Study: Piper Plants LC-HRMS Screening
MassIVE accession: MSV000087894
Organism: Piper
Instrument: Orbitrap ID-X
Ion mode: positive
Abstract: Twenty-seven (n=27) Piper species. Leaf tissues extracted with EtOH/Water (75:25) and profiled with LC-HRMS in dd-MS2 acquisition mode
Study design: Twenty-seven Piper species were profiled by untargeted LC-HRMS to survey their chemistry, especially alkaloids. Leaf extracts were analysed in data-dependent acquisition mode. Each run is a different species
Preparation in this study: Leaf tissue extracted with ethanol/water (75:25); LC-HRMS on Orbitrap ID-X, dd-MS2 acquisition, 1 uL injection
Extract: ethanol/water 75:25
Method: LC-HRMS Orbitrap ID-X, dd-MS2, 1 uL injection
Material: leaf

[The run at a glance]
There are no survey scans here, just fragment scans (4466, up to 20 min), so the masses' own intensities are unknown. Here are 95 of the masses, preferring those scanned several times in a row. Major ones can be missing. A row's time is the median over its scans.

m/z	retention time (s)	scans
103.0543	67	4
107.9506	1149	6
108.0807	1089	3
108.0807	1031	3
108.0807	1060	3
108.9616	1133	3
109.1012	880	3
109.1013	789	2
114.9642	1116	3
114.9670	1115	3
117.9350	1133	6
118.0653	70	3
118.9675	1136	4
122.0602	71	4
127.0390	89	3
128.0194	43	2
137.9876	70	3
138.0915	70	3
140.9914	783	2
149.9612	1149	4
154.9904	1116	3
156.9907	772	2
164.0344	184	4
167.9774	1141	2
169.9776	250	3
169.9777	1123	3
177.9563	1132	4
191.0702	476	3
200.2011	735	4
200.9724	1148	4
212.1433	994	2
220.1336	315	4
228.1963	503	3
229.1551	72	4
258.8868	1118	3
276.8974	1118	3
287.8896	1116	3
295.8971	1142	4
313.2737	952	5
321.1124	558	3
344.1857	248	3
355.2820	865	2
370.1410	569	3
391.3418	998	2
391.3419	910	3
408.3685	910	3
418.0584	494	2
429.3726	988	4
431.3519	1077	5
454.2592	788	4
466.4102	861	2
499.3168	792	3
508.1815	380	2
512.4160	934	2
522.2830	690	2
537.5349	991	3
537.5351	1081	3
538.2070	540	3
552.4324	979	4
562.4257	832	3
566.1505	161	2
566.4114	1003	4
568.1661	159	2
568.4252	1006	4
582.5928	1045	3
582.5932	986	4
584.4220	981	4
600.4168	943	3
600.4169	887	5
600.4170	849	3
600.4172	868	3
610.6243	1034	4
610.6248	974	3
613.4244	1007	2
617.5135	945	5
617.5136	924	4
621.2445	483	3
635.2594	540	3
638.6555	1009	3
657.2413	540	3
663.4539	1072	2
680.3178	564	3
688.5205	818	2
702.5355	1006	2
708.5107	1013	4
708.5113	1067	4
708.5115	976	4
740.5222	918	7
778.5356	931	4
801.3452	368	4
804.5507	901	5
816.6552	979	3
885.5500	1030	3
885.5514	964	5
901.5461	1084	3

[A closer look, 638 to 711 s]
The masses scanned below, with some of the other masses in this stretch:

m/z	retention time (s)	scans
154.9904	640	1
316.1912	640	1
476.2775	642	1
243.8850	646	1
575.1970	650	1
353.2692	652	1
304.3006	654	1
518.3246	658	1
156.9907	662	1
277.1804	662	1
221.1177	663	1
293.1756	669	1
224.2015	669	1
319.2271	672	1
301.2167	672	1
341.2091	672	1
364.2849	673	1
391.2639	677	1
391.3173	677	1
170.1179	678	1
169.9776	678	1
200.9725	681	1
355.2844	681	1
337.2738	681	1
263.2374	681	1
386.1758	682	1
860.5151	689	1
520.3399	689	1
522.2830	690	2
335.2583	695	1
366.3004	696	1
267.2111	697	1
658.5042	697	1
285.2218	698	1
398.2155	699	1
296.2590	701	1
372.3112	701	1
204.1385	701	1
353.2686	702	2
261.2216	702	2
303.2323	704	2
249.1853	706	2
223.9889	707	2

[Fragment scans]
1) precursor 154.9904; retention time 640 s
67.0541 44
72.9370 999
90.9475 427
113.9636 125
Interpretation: Reads as inorganic or metal-containing ion. Estimated probability 0.80.

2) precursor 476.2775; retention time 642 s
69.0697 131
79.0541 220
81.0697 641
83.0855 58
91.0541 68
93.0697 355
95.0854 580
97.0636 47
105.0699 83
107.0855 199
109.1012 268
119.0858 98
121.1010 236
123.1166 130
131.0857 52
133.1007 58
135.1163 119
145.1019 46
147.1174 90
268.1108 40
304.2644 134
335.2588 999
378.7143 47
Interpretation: Level 3: LPE 18:3 | C23H42NO7P | [M+H]+.
Assigned peaks: 335.2588 = C21H35O3+; 147.1174 = C11H15+; 145.1019 = C11H13+; 135.1163 = C10H15+; 133.1007 = C10H13+; 131.0857 = C10H11+; 123.1166 = C9H15+; 121.1010 = C9H13+; 119.0858 = C9H11+; 109.1012 = C8H13+; 107.0855 = C8H11+; 105.0699 = C8H9+; 95.0854 = C7H11+; 93.0697 = C7H9+; 91.0541 = C7H7+; 83.0855 = C6H11+; 81.0697 = C6H9+; 79.0541 = C6H7+; 69.0697 = C5H9+

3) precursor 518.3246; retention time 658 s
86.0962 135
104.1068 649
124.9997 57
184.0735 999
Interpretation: LPC 18:3, C26H48NO7P, [M+H]+; lysophosphatidylcholine by its class-specific fragments.
Assigned peaks: 184.0735 = C5H15NO4P+; 124.9997 = C2H6O4P+; 104.1068 = C5H14NO+; 86.0962 = C5H12N+

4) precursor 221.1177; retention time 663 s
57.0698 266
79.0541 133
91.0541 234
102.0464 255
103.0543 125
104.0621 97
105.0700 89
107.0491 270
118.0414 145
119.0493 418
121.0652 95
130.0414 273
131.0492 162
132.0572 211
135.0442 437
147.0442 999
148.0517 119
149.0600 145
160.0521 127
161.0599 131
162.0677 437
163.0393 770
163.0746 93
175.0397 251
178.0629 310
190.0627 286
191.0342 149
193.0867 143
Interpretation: The ion is C13H17O3+. Estimated probability 0.96.
Assigned peaks: 178.0629 = C10H10O3+•; 163.0746 = C10H11O2+; 163.0393 = C9H7O3+; 162.0677 = C10H10O2+•; 161.0599 = C10H9O2+; 160.0521 = C10H8O2+•; 149.0600 = C9H9O2+; 148.0517 = C9H8O2+•; 147.0442 = C9H7O2+; 135.0442 = C8H7O2+; 132.0572 = C9H8O+•; 131.0492 = C9H7O+; 130.0414 = C9H6O+•; 121.0652 = C8H9O+; 119.0493 = C8H7O+; 118.0414 = C8H6O+•; 107.0491 = C7H7O+; 105.0700 = C8H9+; 103.0543 = C8H7+; 102.0464 = C8H6+•; 91.0541 = C7H7+; 79.0541 = C6H7+; 57.0698 = C4H9+

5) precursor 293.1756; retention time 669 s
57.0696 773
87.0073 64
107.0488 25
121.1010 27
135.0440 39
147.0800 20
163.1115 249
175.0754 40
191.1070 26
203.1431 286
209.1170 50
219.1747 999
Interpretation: Ion C17H25O4+, likely [M+H]+ of C17H24O4; structure open. Estimated probability 0.99.
Assigned peaks: 219.1747 = C15H23O+; 209.1170 = C12H17O3+; 203.1431 = C14H19O+; 163.1115 = C11H15O+; 87.0073 = C3H3O3+; 57.0696 = C4H9+
Chance of each structure for C17H24O4 [M+H]+: 3-(3,5-ditert-butyl-4-hydroxyphenyl)-2-oxopropanoic acid, CC(C)(C)c1cc(CC(=O)C(=O)O)cc(C(C)(C)C)c1O: 48%; none of these: 52%

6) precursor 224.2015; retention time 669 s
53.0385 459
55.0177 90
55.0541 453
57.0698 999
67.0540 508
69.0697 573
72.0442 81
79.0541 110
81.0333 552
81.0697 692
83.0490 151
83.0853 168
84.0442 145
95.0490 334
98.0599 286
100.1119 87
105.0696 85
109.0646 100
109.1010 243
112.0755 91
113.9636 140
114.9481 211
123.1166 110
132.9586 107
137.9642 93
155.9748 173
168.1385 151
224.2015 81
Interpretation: C14H25NO, [M+H]+: Pellitorine or an isomer (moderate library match). CCCCCC=CC=CC(=O)NCC(C)C. Compound class: Fatty Acyls.
Assigned peaks: 224.2015 = C14H26NO+ (precursor); 168.1385 = C10H18NO+; 123.1166 = C9H15+; 109.1010 = C8H13+; 109.0646 = C7H9O+; 98.0599 = C5H8NO+; 95.0490 = C6H7O+; 84.0442 = C4H6NO+; 83.0853 = C6H11+; 83.0490 = C5H7O+; 81.0697 = C6H9+; 81.0333 = C5H5O+; 79.0541 = C6H7+; 69.0697 = C5H9+; 67.0540 = C5H7+; 57.0698 = C4H9+; 55.0541 = C4H7+; 55.0177 = C3H3O+; 53.0385 = C4H5+

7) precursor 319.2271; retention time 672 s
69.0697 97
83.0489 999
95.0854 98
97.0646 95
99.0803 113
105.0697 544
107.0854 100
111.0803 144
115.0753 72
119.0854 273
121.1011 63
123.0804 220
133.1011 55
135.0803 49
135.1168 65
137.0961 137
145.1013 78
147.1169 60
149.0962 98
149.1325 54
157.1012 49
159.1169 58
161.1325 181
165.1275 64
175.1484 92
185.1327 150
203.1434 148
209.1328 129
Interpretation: Ion C20H31O3+, likely [M+H]+ of C20H30O3; structure open. Estimated probability 0.82.
Assigned peaks: 203.1434 = C14H19O+; 185.1327 = C14H17+; 175.1484 = C13H19+; 165.1275 = C11H17O+; 161.1325 = C12H17+; 159.1169 = C12H15+; 157.1012 = C12H13+; 149.1325 = C11H17+; 149.0962 = C10H13O+; 147.1169 = C11H15+; 145.1013 = C11H13+; 137.0961 = C9H13O+; 135.1168 = C10H15+; 135.0803 = C9H11O+; 133.1011 = C10H13+; 123.0804 = C8H11O+; 121.1011 = C9H13+; 119.0854 = C9H11+; 115.0753 = C6H11O2+; 111.0803 = C7H11O+; 107.0854 = C8H11+; 105.0697 = C8H9+; 99.0803 = C6H11O+; 97.0646 = C6H9O+; 95.0854 = C7H11+; 83.0489 = C5H7O+; 69.0697 = C5H9+

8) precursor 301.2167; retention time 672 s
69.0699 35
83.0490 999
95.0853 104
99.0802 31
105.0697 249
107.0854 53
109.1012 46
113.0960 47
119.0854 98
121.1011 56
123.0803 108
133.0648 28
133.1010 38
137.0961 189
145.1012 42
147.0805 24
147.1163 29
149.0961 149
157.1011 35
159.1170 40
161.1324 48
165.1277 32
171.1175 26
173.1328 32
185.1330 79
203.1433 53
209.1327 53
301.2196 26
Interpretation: Appears at about the same time as scan 7, and the two masses fit one molecule, C20H30O3, as [M+H]+ there and [M+H-H2O]+ here. The ion is then C20H29O2+.
Assigned peaks: 203.1433 = C14H19O+; 185.1330 = C14H17+; 161.1324 = C12H17+; 159.1170 = C12H15+; 149.0961 = C10H13O+; 145.1012 = C11H13+; 137.0961 = C9H13O+; 123.0803 = C8H11O+; 121.1011 = C9H13+; 119.0854 = C9H11+; 113.0960 = C7H13O+; 109.1012 = C8H13+; 107.0854 = C8H11+; 105.0697 = C8H9+; 95.0853 = C7H11+; 83.0490 = C5H7O+

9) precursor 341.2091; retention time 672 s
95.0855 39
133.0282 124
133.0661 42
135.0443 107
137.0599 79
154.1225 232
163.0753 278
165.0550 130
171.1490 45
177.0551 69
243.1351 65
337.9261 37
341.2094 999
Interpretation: Appears at about the same time as scan 7, and together they fit one molecule, C20H30O3, as [M+H]+ there and [M+Na]+ here. That would make the ion C20H30NaO3+.
Assigned peaks: 341.2094 = C20H30NaO3+ (precursor); 243.1351 = C14H20NaO2+; 177.0551 = C10H9O3+; 165.0550 = C9H9O3+; 163.0753 = C10H11O2+; 137.0599 = C8H9O2+; 135.0443 = C8H7O2+; 133.0282 = C8H5O2+; 95.0855 = C7H11+

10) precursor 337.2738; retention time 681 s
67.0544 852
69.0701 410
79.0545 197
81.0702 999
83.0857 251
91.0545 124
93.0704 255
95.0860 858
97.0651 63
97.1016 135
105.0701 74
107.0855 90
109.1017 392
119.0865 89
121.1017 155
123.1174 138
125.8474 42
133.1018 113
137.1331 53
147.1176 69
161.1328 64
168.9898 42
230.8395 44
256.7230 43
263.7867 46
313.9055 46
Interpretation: Likely the lipid MG 18:2 (C21H38O4, [M+H-H2O]+). Estimated probability 0.89.
Assigned peaks: 161.1328 = C12H17+; 147.1176 = C11H15+; 137.1331 = C10H17+; 133.1018 = C10H13+; 123.1174 = C9H15+; 121.1017 = C9H13+; 109.1017 = C8H13+; 107.0855 = C8H11+; 105.0701 = C8H9+; 97.1016 = C7H13+; 97.0651 = C6H9O+; 95.0860 = C7H11+; 93.0704 = C7H9+; 91.0545 = C7H7+; 83.0857 = C6H11+; 81.0702 = C6H9+; 79.0545 = C6H7+; 69.0701 = C5H9+; 67.0544 = C5H7+

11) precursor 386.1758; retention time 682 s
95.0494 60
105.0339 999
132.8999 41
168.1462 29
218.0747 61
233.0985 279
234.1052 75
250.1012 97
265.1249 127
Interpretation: Fragments with one fitting formula: 95.0494 C6H7O+. No formula scored well. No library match.

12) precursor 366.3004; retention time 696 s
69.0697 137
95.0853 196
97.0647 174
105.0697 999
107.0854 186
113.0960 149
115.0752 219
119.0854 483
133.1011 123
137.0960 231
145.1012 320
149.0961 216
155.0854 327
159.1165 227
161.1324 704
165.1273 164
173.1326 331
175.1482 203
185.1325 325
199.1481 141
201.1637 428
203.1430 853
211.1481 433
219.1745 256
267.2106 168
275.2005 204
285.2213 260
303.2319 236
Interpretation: Best ion formula, uncertain: C22H40NO3+. Estimated probability 0.67.
Assigned peaks: 303.2319 = C20H31O2+; 285.2213 = C20H29O+; 267.2106 = C20H27+; 219.1745 = C15H23O+; 201.1637 = C15H21+; 199.1481 = C15H19+; 185.1325 = C14H17+; 175.1482 = C13H19+; 173.1326 = C13H17+; 165.1273 = C11H17O+; 161.1324 = C12H17+; 159.1165 = C12H15+; 155.0854 = C12H11+; 149.0961 = C10H13O+; 145.1012 = C11H13+; 137.0960 = C9H13O+; 133.1011 = C10H13+; 119.0854 = C9H11+; 115.0752 = C6H11O2+; 113.0960 = C7H13O+; 107.0854 = C8H11+; 105.0697 = C8H9+; 97.0647 = C6H9O+; 95.0853 = C7H11+; 69.0697 = C5H9+

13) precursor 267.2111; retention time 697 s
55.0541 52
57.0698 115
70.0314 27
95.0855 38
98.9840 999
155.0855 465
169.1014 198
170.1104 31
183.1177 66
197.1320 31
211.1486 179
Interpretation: The ion is C20H27+. Much of the strong signal is not assigned to this ion.

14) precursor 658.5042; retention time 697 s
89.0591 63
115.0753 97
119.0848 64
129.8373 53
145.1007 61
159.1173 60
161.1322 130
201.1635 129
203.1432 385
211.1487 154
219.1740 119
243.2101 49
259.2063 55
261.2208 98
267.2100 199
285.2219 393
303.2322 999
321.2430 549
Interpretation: Best ion formula, uncertain: C40H68NO6+. Estimated probability 0.79.
Assigned peaks: 321.2430 = C20H33O3+; 303.2322 = C20H31O2+; 285.2219 = C20H29O+; 267.2100 = C20H27+; 261.2208 = C18H29O+; 259.2063 = C18H27O+; 243.2101 = C18H27+; 219.1740 = C15H23O+; 211.1487 = C16H19+; 203.1432 = C14H19O+; 201.1635 = C15H21+; 161.1322 = C12H17+; 159.1173 = C12H15+; 145.1007 = C11H13+; 119.0848 = C9H11+; 115.0753 = C6H11O2+

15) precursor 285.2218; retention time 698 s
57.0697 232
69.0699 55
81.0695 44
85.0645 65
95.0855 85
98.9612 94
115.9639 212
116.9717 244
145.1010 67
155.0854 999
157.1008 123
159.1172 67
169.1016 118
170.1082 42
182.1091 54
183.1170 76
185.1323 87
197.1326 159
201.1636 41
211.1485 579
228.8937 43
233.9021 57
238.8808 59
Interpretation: Best ion formula, uncertain: C20H29O+. Estimated probability 0.70.
Assigned peaks: 211.1485 = C16H19+; 201.1636 = C15H21+; 197.1326 = C15H17+; 185.1323 = C14H17+; 183.1170 = C14H15+; 169.1016 = C13H13+; 159.1172 = C12H15+; 157.1008 = C12H13+; 155.0854 = C12H11+; 145.1010 = C11H13+; 95.0855 = C7H11+; 85.0645 = C5H9O+; 81.0695 = C6H9+; 69.0699 = C5H9+; 57.0697 = C4H9+

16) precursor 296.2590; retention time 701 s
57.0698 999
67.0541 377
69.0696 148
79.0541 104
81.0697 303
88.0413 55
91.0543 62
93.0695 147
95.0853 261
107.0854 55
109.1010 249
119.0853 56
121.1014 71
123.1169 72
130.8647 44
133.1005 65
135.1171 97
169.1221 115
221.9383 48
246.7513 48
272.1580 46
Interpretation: The ion is C18H34NO2+. Estimated probability 0.99.
Assigned peaks: 169.1221 = C10H17O2+; 135.1171 = C10H15+; 133.1005 = C10H13+; 123.1169 = C9H15+; 121.1014 = C9H13+; 119.0853 = C9H11+; 109.1010 = C8H13+; 107.0854 = C8H11+; 95.0853 = C7H11+; 93.0695 = C7H9+; 91.0543 = C7H7+; 81.0697 = C6H9+; 79.0541 = C6H7+; 69.0696 = C5H9+; 67.0541 = C5H7+; 57.0698 = C4H9+

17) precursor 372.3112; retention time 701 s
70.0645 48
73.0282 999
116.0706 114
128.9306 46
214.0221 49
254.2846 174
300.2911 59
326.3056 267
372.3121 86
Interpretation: The ion is C21H42NO4+. Estimated probability 0.98.
Assigned peaks: 372.3121 = C21H42NO4+ (precursor); 326.3056 = C20H40NO2+; 254.2846 = C17H36N+; 116.0706 = C5H10NO2+; 73.0282 = C3H5O2+; 70.0645 = C4H8N+

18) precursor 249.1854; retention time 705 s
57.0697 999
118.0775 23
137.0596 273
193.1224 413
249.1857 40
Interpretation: The ion is C16H25O2+. Estimated probability 1.00.
Assigned peaks: 249.1857 = C16H25O2+ (precursor); 193.1224 = C12H17O2+; 137.0596 = C8H9O2+; 57.0697 = C4H9+

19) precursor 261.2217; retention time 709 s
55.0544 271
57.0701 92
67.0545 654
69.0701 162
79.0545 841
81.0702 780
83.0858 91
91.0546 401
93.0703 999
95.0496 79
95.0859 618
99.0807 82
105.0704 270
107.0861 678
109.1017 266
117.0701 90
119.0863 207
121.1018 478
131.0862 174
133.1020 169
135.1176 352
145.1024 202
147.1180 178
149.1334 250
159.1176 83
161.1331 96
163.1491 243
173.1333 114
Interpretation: The ion is C18H29O+. Estimated probability 1.00.
Assigned peaks: 161.1331 = C12H17+; 159.1176 = C12H15+; 135.1176 = C10H15+; 133.1020 = C10H13+; 131.0862 = C10H11+; 121.1018 = C9H13+; 119.0863 = C9H11+; 117.0701 = C9H9+; 109.1017 = C8H13+; 107.0861 = C8H11+; 105.0704 = C8H9+; 99.0807 = C6H11O+; 95.0859 = C7H11+; 95.0496 = C6H7O+; 93.0703 = C7H9+; 91.0546 = C7H7+; 83.0858 = C6H11+; 81.0702 = C6H9+; 79.0545 = C6H7+; 69.0701 = C5H9+; 67.0545 = C5H7+; 57.0701 = C4H9+; 55.0544 = C4H7+

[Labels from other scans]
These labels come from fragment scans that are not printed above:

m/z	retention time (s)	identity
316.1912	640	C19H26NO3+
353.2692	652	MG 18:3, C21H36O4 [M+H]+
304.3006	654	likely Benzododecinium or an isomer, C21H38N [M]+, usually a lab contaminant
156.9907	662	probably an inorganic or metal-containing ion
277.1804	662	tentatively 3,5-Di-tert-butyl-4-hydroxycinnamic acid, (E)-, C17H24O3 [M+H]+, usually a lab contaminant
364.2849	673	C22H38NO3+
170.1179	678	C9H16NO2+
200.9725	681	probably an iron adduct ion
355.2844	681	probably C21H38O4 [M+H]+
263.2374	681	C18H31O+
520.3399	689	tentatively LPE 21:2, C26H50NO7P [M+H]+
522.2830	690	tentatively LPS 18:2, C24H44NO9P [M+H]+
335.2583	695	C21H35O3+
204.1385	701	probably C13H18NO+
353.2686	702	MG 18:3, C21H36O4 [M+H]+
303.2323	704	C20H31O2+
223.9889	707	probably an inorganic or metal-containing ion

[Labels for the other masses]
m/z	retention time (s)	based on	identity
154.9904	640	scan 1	probably an inorganic or metal-containing ion
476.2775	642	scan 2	LPE 18:3, C23H42NO7P [M+H]+
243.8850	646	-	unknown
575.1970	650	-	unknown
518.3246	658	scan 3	LPC 18:3, C26H48NO7P [M+H]+
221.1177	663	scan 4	C13H17O3+
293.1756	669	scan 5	probably C17H24O4 [M+H]+
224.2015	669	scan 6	tentatively Pellitorine or an isomer, C14H25NO [M+H]+
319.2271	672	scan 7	probably C20H30O3 [M+H]+
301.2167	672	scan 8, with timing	probably [M+H-H2O]+ of the molecule that gives 319.2271 (C20H30O3)
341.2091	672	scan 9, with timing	probably [M+Na]+ of the molecule that gives 319.2271 (C20H30O3)
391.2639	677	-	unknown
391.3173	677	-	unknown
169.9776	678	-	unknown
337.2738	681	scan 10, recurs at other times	likely MG 18:2, C21H38O4 [M+H-H2O]+ (perhaps background, or a peak's tail)
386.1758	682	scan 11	unknown
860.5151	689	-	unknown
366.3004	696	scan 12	tentatively C22H40NO3+
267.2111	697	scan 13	probably C20H27+ (the spectrum may be mixed)
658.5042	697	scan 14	tentatively C40H68NO6+
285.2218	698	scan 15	tentatively C20H29O+
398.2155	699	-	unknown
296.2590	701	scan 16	C18H34NO2+
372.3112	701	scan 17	C21H42NO4+
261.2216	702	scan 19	C18H29O+
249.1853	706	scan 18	C16H25O2+

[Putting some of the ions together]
- At 672 s, 3 masses probably come from one molecule, C20H30O3: 319.2271 [M+H]+, 341.2091 [M+Na]+ and 301.2167 [M+H-H2O]+.